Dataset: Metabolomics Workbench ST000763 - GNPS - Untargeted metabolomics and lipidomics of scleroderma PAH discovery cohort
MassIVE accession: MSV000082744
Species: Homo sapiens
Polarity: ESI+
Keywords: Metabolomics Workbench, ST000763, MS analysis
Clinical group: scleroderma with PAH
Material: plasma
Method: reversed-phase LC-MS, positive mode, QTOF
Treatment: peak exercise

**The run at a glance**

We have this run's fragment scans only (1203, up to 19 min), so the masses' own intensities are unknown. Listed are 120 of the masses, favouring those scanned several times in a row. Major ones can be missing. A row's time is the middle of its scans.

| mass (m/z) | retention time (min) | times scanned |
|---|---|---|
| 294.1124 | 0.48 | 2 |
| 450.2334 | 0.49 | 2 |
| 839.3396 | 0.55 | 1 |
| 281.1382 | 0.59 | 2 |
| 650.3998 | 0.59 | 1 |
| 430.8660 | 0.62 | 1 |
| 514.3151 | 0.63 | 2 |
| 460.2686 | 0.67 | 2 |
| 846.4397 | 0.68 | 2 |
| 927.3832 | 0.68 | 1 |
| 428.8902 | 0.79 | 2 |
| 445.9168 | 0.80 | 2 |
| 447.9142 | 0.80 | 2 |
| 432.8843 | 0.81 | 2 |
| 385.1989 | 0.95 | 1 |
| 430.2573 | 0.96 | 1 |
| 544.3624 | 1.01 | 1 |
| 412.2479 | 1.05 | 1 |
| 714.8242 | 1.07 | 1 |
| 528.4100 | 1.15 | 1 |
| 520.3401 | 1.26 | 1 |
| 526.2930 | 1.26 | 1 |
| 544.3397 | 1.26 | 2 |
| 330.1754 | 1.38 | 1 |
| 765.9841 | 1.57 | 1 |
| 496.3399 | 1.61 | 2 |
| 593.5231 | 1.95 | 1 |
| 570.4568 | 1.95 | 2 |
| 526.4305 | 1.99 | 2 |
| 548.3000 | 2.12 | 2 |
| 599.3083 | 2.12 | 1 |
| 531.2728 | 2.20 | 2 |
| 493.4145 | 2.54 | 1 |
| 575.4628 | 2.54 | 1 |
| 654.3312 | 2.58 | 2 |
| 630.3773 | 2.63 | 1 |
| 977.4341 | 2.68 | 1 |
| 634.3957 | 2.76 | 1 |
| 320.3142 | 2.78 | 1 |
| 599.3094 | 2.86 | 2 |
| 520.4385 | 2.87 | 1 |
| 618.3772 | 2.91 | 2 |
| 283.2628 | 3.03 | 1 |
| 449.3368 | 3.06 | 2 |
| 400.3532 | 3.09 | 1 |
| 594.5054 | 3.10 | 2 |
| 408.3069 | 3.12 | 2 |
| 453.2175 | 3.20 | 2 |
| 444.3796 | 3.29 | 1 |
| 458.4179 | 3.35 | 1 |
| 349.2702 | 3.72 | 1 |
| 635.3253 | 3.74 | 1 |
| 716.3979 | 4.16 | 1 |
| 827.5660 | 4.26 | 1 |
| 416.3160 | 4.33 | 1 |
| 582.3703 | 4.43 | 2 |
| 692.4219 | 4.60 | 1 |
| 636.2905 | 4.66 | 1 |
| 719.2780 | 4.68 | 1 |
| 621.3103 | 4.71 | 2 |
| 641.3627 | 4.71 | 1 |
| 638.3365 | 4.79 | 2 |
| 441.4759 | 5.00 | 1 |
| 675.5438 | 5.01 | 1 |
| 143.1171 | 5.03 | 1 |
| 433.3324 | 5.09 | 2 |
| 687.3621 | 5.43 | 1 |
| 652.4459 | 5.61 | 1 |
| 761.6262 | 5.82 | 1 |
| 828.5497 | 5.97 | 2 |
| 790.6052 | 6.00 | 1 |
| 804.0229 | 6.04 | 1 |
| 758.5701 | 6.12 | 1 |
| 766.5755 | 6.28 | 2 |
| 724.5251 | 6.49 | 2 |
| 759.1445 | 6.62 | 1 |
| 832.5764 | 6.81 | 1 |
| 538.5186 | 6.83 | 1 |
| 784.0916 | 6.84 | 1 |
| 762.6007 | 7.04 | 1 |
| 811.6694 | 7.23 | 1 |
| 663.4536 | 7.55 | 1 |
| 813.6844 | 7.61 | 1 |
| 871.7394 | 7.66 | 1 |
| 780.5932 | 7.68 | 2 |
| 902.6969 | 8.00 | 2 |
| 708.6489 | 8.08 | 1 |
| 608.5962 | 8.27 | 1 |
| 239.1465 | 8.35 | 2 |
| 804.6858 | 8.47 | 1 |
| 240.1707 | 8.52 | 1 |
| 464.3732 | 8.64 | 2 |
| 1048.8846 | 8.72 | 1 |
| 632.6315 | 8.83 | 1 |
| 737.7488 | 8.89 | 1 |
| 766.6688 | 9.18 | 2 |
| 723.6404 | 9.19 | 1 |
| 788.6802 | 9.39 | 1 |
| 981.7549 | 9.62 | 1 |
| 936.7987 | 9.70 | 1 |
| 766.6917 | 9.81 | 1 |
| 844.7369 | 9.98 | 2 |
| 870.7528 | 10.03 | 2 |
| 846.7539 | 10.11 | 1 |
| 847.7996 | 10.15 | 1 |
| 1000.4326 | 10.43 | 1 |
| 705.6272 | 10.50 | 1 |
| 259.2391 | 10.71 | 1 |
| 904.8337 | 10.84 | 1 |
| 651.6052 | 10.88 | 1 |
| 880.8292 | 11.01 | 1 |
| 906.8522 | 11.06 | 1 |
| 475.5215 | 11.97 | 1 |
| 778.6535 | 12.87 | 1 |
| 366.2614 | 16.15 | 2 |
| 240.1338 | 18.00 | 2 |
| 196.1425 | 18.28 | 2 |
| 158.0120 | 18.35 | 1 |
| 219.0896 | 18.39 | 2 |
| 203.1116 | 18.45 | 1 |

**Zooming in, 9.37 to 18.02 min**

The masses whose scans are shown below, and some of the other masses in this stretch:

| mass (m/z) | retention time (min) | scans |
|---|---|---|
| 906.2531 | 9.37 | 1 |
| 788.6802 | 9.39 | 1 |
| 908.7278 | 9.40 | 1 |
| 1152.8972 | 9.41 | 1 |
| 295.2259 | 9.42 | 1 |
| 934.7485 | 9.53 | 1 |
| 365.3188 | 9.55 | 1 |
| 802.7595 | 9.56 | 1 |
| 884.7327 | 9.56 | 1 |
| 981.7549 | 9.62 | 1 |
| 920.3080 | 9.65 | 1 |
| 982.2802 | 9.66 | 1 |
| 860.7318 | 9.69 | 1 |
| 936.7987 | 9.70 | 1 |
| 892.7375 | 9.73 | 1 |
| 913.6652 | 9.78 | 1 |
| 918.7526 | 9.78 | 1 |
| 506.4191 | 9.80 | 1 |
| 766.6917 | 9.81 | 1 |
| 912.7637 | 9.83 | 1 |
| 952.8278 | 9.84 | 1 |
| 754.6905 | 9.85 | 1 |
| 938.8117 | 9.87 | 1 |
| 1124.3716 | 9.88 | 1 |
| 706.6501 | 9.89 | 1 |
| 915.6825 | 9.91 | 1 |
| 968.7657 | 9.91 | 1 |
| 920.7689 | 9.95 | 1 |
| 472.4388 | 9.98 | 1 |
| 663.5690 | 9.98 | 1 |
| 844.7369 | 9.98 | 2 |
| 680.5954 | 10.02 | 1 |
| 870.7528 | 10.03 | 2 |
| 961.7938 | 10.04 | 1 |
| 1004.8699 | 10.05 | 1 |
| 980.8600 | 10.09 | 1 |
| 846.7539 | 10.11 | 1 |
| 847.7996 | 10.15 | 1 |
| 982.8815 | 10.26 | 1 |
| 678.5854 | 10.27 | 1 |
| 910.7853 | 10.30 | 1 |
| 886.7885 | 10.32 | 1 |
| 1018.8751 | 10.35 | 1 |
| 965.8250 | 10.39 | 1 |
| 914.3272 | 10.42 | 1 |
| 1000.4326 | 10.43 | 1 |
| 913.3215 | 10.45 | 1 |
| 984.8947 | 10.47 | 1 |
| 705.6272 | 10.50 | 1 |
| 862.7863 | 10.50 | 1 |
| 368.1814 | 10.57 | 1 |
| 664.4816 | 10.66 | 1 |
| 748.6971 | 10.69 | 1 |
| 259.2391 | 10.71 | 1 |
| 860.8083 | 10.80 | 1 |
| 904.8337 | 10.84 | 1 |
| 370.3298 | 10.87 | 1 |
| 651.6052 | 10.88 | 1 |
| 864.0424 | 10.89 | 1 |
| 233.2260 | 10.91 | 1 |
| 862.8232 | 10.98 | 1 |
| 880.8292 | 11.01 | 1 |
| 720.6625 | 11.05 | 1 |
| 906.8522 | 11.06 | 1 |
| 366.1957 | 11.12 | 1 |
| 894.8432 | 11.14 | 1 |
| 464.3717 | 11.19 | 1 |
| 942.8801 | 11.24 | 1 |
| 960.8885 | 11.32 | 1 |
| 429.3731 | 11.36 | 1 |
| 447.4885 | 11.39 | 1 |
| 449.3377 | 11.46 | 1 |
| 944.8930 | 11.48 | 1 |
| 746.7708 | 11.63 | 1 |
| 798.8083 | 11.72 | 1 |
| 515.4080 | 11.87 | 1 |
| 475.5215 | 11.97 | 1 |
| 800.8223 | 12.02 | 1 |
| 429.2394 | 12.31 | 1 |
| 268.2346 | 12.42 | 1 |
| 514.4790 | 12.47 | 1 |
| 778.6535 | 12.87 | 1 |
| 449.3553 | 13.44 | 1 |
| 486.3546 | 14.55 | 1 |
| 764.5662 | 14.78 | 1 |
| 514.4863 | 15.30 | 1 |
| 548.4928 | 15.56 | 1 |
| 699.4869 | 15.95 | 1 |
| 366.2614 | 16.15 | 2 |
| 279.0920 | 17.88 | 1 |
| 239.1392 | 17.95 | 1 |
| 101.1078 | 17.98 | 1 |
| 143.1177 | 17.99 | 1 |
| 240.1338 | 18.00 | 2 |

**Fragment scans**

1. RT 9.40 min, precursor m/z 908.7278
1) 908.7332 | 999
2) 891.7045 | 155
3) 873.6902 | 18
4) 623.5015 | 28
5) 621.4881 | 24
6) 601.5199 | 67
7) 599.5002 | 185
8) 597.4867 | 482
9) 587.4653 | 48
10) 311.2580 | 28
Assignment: Likely formula C57H94O7 ([M+NH4]+, ion C57H98NO7+). Likely class: Glycerolipids.
Annotated peaks: 311.2580 C19H35O3+ | 587.4653 C37H63O5+ | 597.4867 C39H65O4+ | 599.5002 C39H67O4+ | 601.5199 C39H69O4+ | 621.4881 C41H65O4+ | 623.5015 C41H67O4+ | 891.7045 C57H95O7+ | 908.7332 C57H98NO7+ precursor

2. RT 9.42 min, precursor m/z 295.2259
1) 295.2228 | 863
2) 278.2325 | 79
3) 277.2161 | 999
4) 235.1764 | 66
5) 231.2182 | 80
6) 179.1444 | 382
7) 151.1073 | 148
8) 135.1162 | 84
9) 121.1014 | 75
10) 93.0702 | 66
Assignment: Tentative formulas, best first: C18H31O3+ 0.93. If right, neutral C18H30O3, [M+H]+. If C18H31O3+: assigned product ions: 277.2161 C18H29O2+, 179.1444 C12H19O+, 135.1162 C10H15+, 121.1014 C9H13+, 93.0702 C7H9+. Losses from the precursor: H2O to 277.2161.

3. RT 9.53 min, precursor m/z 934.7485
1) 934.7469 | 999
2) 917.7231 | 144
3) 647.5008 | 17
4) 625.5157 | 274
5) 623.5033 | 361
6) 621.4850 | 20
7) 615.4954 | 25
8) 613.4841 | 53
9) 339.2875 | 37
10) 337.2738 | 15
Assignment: Likely formula C59H96O7 ([M+NH4]+, ion C59H100NO7+). Likely class: Glycerolipids.
Annotated peaks: 337.2738 C21H37O3+ | 339.2875 C21H39O3+ | 613.4841 C39H65O5+ | 615.4954 C39H67O5+ | 621.4850 C41H65O4+ | 623.5033 C41H67O4+ | 625.5157 C41H69O4+ | 647.5008 C43H67O4+ | 917.7231 C59H97O7+ | 934.7469 C59H100NO7+ precursor

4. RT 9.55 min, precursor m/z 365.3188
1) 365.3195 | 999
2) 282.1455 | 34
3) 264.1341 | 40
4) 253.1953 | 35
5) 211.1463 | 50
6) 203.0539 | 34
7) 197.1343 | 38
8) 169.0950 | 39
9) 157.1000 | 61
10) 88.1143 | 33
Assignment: Not annotated.

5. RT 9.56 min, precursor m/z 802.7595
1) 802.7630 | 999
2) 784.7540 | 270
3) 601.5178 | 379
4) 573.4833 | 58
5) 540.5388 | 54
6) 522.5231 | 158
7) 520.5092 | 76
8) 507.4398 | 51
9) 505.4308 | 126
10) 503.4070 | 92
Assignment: Best ion formula, uncertain: C52H100NO4+. A better scan would help confirm this.

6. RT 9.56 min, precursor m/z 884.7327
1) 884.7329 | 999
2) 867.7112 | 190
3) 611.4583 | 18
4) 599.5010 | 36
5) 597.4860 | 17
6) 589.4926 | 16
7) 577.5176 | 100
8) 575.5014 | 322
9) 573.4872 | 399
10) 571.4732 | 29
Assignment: Best ion formula, uncertain: C55H98NO7+.
Annotated peaks: 571.4732 C37H63O4+ | 573.4872 C37H65O4+ | 575.5014 C37H67O4+ | 577.5176 C37H69O4+ | 597.4860 C39H65O4+ | 599.5010 C39H67O4+ | 867.7112 C55H95O7+ | 884.7329 C55H98NO7+ precursor

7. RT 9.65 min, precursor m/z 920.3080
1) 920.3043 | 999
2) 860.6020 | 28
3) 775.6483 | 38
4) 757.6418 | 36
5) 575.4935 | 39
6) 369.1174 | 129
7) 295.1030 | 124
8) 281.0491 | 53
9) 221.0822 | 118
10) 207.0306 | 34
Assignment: Likely siloxane background ion.

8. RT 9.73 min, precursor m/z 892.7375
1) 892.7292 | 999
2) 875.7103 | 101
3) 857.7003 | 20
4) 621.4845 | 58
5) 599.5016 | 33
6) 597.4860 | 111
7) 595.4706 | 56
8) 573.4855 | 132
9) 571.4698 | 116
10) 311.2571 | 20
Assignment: Lipid: TG 54:8 (C57H94O6, [M+NH4]+).
Annotated peaks: 311.2571 C19H35O3+ | 571.4698 C37H63O4+ | 573.4855 C37H65O4+ | 595.4706 C39H63O4+ | 597.4860 C39H65O4+ | 599.5016 C39H67O4+ | 621.4845 C41H65O4+ | 857.7003 C57H93O5+ | 875.7103 C57H95O6+

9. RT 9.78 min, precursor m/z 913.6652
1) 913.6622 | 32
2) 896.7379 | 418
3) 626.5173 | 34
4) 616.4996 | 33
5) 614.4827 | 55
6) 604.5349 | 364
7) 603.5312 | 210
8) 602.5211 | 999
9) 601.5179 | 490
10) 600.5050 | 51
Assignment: Elutes with scan 8, and together they fit one molecule, C57H94O6, as [M+NH4]+ there and [M+K]+ here. The ion is then C57H94KO6+.
Annotated peaks: 601.5179 C39H69O4+ | 602.5211 C41H71K+• | 603.5312 C41H72K+ | 604.5349 C41H73K+• | 913.6622 C57H94KO6+ precursor

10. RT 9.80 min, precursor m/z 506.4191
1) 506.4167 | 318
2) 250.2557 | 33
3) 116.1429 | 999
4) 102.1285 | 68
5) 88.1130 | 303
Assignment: Tentative formulas, best first: C31H56NO4+ 0.70. If C31H56NO4+: fragments: 116.1429 C7H18N+, 102.1285 C6H16N+, 88.1130 C5H14N+.

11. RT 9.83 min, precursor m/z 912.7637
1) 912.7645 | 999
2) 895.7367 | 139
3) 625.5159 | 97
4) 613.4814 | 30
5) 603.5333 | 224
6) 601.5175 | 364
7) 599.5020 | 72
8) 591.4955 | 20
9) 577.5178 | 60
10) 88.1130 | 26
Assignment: Best ion formula, uncertain: C57H102NO7+.
Annotated peaks: 577.5178 C37H69O4+ | 591.4955 C37H67O5+ | 599.5020 C39H67O4+ | 601.5175 C39H69O4+ | 603.5333 C39H71O4+ | 613.4814 C39H65O5+ | 625.5159 C41H69O4+ | 895.7367 C57H99O7+ | 912.7645 C57H102NO7+ precursor

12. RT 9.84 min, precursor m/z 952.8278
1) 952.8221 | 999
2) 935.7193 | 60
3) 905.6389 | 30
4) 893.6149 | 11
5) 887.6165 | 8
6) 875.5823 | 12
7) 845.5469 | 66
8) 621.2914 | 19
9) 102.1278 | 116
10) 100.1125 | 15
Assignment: Fragments with one fitting formula: 102.1278 C6H16N+, 100.1125 C6H14N+.

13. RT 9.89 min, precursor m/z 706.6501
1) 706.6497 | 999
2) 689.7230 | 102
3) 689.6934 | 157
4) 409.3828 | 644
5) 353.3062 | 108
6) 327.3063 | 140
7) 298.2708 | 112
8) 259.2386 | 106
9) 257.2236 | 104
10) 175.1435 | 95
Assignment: Likely formula C48H80O2 ([M+NH4]+, ion C48H84NO2+). Likely class: Steroids and steroid derivatives.
Annotated peaks: 327.3063 C24H39+ | 353.3062 C25H39N+• | 409.3828 C30H49+ | 706.6497 C48H84NO2+ precursor
Structure candidates for C48H80O2 [M+NH4]+, most likely first: 0.23 CCCCCC=CCC=CCCCCCCCCCC(=O)OC1CCC2(C)C(=CCC3C2CCC2(C)C(C(C)C=CC(C)C(C)C)CCC32)C1 | 0.05 C=C(C)C1CCC2(C)CCC3(C)C(CCC4C5(C)CCC(OC(=O)CCCCCCCC=CCC=CCCCCC)C(C)(C)C5CCC43C)C12 | 0.03 CCCCCC=CCC=CCCCCCCCC(=O)OC1CCC2(C)C(CCC3(C)C2CC=C2C4C(C)C(C)CCC4(C)CCC23C)C1(C)C | 0.69 something else

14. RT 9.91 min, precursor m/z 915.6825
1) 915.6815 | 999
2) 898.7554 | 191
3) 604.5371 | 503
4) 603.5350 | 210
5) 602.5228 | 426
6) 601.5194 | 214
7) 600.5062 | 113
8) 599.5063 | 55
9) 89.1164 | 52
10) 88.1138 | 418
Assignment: Best ion formula, uncertain: C57H96KO6+.
Annotated peaks: 599.5063 C39H67O4+ | 600.5062 C41H69K+• | 601.5194 C39H69O4+ | 602.5228 C41H71K+• | 603.5350 C39H71O4+ | 604.5371 C41H73K+• | 915.6815 C57H96KO6+ precursor

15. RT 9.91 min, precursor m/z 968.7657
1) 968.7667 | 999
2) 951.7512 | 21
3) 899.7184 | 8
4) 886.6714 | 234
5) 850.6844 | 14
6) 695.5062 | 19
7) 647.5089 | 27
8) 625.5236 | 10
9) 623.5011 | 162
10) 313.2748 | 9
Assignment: The ion is C63H102NO6+.

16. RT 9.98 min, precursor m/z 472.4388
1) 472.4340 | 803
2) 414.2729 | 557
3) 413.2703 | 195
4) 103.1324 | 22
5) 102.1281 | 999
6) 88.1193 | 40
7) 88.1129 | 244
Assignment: Fragments with one fitting formula: 102.1281 C6H16N+, 88.1129 C5H14N+.

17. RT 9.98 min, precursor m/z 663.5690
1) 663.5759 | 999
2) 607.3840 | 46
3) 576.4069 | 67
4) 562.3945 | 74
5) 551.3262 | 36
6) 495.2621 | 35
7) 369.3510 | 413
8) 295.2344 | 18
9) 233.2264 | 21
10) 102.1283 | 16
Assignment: Best ion formula, uncertain: C45H75O3+. Another ion of the same compound would help confirm this.
Annotated peaks: 233.2264 C17H29+ | 369.3510 C27H45+ | 663.5759 C45H75O3+ precursor

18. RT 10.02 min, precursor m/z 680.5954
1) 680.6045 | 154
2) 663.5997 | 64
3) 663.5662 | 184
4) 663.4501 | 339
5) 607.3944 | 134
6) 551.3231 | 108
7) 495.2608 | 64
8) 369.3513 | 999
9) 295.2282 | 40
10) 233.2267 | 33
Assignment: Likely formula C45H74O3 ([M+NH4]+, ion C45H78NO3+). Likely class: Steroids and steroid derivatives.
Annotated peaks: 295.2282 C18H31O3+ | 369.3513 C27H45+ | 680.6045 C45H78NO3+ precursor

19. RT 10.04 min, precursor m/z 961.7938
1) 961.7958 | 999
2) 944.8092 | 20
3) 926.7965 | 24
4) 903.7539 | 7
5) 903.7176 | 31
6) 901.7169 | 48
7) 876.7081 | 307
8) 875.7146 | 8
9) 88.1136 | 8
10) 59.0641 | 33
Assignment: Best ion formula, uncertain: C61H105N2O6+. Another ion of the same compound would help confirm this.
Annotated peaks: 876.7081 C56H94NO6+ | 901.7169 C58H95NO6+• | 903.7176 C57H95N2O6+ | 961.7958 C61H105N2O6+ precursor

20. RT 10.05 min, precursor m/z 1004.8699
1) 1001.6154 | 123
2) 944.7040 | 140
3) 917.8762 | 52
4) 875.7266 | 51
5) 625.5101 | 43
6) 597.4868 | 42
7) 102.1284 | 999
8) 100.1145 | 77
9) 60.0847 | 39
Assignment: Best ion formula, uncertain: C65H114NO6+. A better scan would help confirm this.
Annotated peaks: 597.4868 C39H65O4+ | 917.8762 C63H113O3+

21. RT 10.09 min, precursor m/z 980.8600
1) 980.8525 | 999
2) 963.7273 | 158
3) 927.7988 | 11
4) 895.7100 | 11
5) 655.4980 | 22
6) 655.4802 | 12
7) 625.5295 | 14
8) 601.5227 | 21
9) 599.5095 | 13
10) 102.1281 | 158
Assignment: Fragments with one fitting formula: 102.1281 C6H16N+.

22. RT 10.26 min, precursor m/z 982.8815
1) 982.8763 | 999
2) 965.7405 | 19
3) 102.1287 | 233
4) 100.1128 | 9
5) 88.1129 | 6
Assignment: Best ion formula, uncertain: C63H116NO6+. A better scan would help confirm this.

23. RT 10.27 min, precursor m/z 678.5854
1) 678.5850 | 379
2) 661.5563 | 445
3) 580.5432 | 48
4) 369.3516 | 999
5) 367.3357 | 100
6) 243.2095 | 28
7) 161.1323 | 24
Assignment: A weak lead: CE 18:4;O, C45H72O3, [M+NH4]+.
Annotated peaks: 367.3357 C27H43+ | 369.3516 C27H45+ | 580.5432 C40H70NO+ | 661.5563 C45H73O3+ | 678.5850 C45H76NO3+ precursor

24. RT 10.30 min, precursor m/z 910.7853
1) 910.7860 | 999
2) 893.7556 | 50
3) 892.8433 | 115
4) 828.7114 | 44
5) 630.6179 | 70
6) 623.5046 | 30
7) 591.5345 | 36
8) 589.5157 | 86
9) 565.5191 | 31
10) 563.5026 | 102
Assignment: The ion is C58H104NO6+. Likely class: Glycerolipids.
Annotated peaks: 563.5026 C36H67O4+ | 565.5191 C36H69O4+ | 591.5345 C38H71O4+ | 623.5046 C41H67O4+ | 630.6179 C42H80NO2+ | 828.7114 C52H94NO6+ | 893.7556 C58H101O6+ | 910.7860 C58H104NO6+ precursor

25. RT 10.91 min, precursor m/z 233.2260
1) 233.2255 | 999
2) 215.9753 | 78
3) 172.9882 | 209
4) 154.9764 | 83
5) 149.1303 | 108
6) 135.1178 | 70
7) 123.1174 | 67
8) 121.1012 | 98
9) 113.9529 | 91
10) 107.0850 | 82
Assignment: Best ion formula, uncertain: C17H29+.

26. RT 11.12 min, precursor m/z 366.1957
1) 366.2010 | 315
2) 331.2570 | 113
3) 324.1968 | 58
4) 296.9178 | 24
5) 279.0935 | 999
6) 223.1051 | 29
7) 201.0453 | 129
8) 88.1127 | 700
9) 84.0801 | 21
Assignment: Tentative formulas, best first: C25H24N3+ 0.57. If C25H24N3+: fragment formulas: 279.0935 C20H11N2+, 88.1127 C5H14N+.

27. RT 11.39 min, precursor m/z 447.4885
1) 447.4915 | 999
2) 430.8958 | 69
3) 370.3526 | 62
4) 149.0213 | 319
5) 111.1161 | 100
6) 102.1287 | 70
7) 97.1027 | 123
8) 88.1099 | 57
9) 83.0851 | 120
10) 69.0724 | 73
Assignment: Fragments with one fitting formula: 111.1161 C8H15+, 102.1287 C6H16N+, 83.0851 C6H11+.

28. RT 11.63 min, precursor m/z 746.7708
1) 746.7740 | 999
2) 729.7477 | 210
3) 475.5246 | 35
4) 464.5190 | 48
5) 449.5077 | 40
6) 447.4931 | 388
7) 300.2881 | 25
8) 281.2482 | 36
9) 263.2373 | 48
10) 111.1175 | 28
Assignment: Best ion formula, uncertain: C50H100NO2+.
Annotated peaks: 111.1175 C8H15+ | 263.2373 C18H31O+ | 281.2482 C18H33O2+ | 300.2881 C18H38NO2+ | 447.4931 C32H63+ | 449.5077 C32H65+ | 464.5190 C32H66N+ | 475.5246 C34H67+ | 729.7477 C50H97O2+ | 746.7740 C50H100NO2+ precursor
Structure candidates for C50H96O2 [M+NH4]+, most likely first: 0.26 29-methylhentriacontyl (9Z,12Z)-octadeca-9,12-dienoate, CCCCCC=CCC=CCCCCCCCC(=O)OCCCCCCCCCCCCCCCCCCCCCCCCCCCCC(C)CC | 0.06 CCCCCC=CCC=CCCCCCCCC(=O)OCC(CCCCCCCCCCCCCC)CCCCCCCCCCCCCCCC (in silico) | 0.05 dotriacontyl (9Z,12Z)-octadeca-9,12-dienoate, CCCCCC=CCC=CCCCCCCCC(=O)OCCCCCCCCCCCCCCCCCCCCCCCCCCCCCCCC | 0.04 30-methylhentriacontyl (9Z,12Z)-octadeca-9,12-dienoate, CCCCCC=CCC=CCCCCCCCC(=O)OCCCCCCCCCCCCCCCCCCCCCCCCCCCCCC(C)C | 0.59 something else

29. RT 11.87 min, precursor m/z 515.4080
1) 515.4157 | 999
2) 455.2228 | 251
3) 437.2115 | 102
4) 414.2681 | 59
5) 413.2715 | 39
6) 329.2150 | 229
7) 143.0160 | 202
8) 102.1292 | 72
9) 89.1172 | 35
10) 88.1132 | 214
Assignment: Fragments with one fitting formula: 88.1132 C5H14N+.

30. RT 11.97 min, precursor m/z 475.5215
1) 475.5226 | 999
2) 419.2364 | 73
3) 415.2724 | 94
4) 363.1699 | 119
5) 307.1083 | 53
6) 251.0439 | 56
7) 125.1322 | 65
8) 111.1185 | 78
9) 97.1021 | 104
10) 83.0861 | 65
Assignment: Fragments with one fitting formula: 125.1322 C9H17+, 97.1021 C7H13+, 83.0861 C6H11+.

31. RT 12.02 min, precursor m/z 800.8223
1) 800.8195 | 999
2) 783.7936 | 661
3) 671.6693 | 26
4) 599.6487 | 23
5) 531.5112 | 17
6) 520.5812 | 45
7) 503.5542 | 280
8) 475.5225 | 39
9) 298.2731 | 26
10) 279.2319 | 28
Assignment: Best ion formula, uncertain: C54H106NO2+.
Annotated peaks: 279.2319 C18H31O2+ | 475.5225 C34H67+ | 503.5542 C36H71+ | 520.5812 C36H74N+ | 671.6693 C46H87O2+ | 783.7936 C54H103O2+ | 800.8195 C54H106NO2+ precursor

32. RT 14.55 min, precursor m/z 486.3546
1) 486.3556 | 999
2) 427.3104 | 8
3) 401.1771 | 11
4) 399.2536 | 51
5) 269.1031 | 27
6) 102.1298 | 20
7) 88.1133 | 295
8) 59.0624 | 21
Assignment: Tentative formulas, best first: C30H48NO4+ 0.08. Fragments with one fitting formula: 88.1133 C5H14N+.

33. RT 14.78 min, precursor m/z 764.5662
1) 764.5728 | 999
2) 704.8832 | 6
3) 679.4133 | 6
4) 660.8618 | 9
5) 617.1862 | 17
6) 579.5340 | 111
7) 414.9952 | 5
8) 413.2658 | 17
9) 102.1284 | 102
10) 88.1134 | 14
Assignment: Fragments with one fitting formula: 102.1284 C6H16N+, 88.1134 C5H14N+.

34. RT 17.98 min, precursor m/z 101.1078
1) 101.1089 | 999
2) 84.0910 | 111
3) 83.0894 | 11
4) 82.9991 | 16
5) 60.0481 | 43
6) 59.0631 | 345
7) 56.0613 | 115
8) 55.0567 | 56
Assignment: The ion is C5H13N2+. Possibly formed in the source.

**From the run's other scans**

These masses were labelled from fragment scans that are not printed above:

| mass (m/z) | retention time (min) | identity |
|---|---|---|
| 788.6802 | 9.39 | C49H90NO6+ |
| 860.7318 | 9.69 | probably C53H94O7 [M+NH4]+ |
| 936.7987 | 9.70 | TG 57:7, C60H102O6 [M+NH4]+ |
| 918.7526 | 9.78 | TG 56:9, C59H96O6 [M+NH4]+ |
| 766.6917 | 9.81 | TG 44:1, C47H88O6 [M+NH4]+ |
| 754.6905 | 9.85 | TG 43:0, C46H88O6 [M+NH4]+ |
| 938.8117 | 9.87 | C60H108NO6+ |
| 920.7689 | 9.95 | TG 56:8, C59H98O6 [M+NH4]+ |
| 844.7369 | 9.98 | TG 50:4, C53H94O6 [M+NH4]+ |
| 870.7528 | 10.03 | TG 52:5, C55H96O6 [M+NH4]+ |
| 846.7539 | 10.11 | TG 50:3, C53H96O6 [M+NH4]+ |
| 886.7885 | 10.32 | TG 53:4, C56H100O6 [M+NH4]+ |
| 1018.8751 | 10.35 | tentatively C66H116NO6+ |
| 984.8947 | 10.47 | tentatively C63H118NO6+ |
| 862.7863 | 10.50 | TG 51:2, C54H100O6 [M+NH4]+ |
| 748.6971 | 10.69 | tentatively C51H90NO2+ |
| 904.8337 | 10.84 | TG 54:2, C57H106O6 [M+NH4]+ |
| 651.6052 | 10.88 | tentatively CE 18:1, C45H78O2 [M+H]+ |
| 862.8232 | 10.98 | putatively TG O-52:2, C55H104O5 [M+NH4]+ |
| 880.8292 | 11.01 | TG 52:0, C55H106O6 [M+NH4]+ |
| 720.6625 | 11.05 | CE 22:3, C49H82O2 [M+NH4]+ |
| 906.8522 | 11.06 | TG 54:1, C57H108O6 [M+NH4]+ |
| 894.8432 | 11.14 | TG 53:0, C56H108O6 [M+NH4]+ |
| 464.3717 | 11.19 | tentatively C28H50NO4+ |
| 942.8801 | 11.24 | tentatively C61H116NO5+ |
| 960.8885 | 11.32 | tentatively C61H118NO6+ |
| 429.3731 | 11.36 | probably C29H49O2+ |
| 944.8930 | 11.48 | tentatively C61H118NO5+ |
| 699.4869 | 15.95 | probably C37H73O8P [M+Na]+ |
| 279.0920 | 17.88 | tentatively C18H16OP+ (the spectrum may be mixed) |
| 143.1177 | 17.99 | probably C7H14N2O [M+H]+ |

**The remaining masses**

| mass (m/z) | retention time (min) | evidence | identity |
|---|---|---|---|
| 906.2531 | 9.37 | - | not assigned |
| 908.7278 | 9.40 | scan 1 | probably C57H94O7 [M+NH4]+ |
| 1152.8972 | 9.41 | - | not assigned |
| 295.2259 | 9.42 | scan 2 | not assigned |
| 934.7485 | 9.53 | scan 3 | probably C59H96O7 [M+NH4]+ |
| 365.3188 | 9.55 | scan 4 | not assigned |
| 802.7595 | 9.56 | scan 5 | tentatively C52H100NO4+ |
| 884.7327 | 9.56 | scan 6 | tentatively C55H98NO7+ |
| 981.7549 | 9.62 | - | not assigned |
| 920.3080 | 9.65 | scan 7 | probably a siloxane background ion |
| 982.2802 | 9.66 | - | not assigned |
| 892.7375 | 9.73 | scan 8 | TG 54:8, C57H94O6 [M+NH4]+ |
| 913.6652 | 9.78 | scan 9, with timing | probably [M+K]+ of the molecule that gives 892.7375 (TG 54:8) |
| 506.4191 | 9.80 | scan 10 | not assigned |
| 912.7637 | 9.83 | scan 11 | tentatively C57H102NO7+ |
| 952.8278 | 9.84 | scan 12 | not assigned |
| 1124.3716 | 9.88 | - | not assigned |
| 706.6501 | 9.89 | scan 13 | probably C48H80O2 [M+NH4]+ |
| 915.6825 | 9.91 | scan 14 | tentatively C57H96KO6+ |
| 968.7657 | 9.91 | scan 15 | probably C63H102NO6+ |
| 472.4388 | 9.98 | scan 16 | not assigned |
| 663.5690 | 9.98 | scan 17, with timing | probably [M+H]+ of the molecule that gives 680.5954 (C45H74O3) |
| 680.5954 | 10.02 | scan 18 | probably C45H74O3 [M+NH4]+ |
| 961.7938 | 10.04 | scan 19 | tentatively C61H105N2O6+ |
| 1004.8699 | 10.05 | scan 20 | tentatively C65H114NO6+ |
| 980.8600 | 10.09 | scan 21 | not assigned |
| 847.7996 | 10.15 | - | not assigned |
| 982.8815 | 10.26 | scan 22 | tentatively C63H116NO6+ |
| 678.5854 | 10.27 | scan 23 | tentatively CE 18:4;O, C45H72O3 [M+NH4]+ |
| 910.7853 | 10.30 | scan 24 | C58H104NO6+ |
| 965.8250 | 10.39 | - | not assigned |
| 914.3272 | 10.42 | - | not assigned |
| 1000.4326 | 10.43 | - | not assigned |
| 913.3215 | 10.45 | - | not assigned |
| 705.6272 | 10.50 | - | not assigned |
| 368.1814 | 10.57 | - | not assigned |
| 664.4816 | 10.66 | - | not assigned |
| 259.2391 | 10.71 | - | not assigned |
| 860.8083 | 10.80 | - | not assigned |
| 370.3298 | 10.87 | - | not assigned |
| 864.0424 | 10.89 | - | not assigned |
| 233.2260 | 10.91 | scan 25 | tentatively C17H29+ |
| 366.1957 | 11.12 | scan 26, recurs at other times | not assigned (perhaps background, or a peak's tail) |
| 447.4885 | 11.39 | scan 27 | not assigned |
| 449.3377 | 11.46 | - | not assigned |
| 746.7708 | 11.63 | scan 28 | tentatively C50H100NO2+ |
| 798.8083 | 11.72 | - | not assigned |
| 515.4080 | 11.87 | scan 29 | not assigned |
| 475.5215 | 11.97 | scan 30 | not assigned |
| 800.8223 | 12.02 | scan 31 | tentatively C54H106NO2+ |
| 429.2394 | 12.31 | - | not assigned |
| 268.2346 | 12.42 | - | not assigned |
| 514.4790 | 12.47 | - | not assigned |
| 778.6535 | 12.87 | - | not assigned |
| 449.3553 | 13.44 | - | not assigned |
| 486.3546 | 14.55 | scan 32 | not assigned |
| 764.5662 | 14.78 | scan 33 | not assigned |
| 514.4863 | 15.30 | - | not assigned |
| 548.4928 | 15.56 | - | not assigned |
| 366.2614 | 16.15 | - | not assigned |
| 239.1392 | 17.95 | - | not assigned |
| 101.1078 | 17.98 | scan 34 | probably C5H13N2+ |
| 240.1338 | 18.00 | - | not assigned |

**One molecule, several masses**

- At 9.73 min, 2 masses probably come from one molecule, TG 54:8 (C57H94O6): 892.7375 [M+NH4]+ and 913.6652 [M+K]+.
- At 10.02 min, 2 masses probably come from one molecule, C45H74O3: 680.5954 [M+NH4]+ and 663.5690 [M+H]+.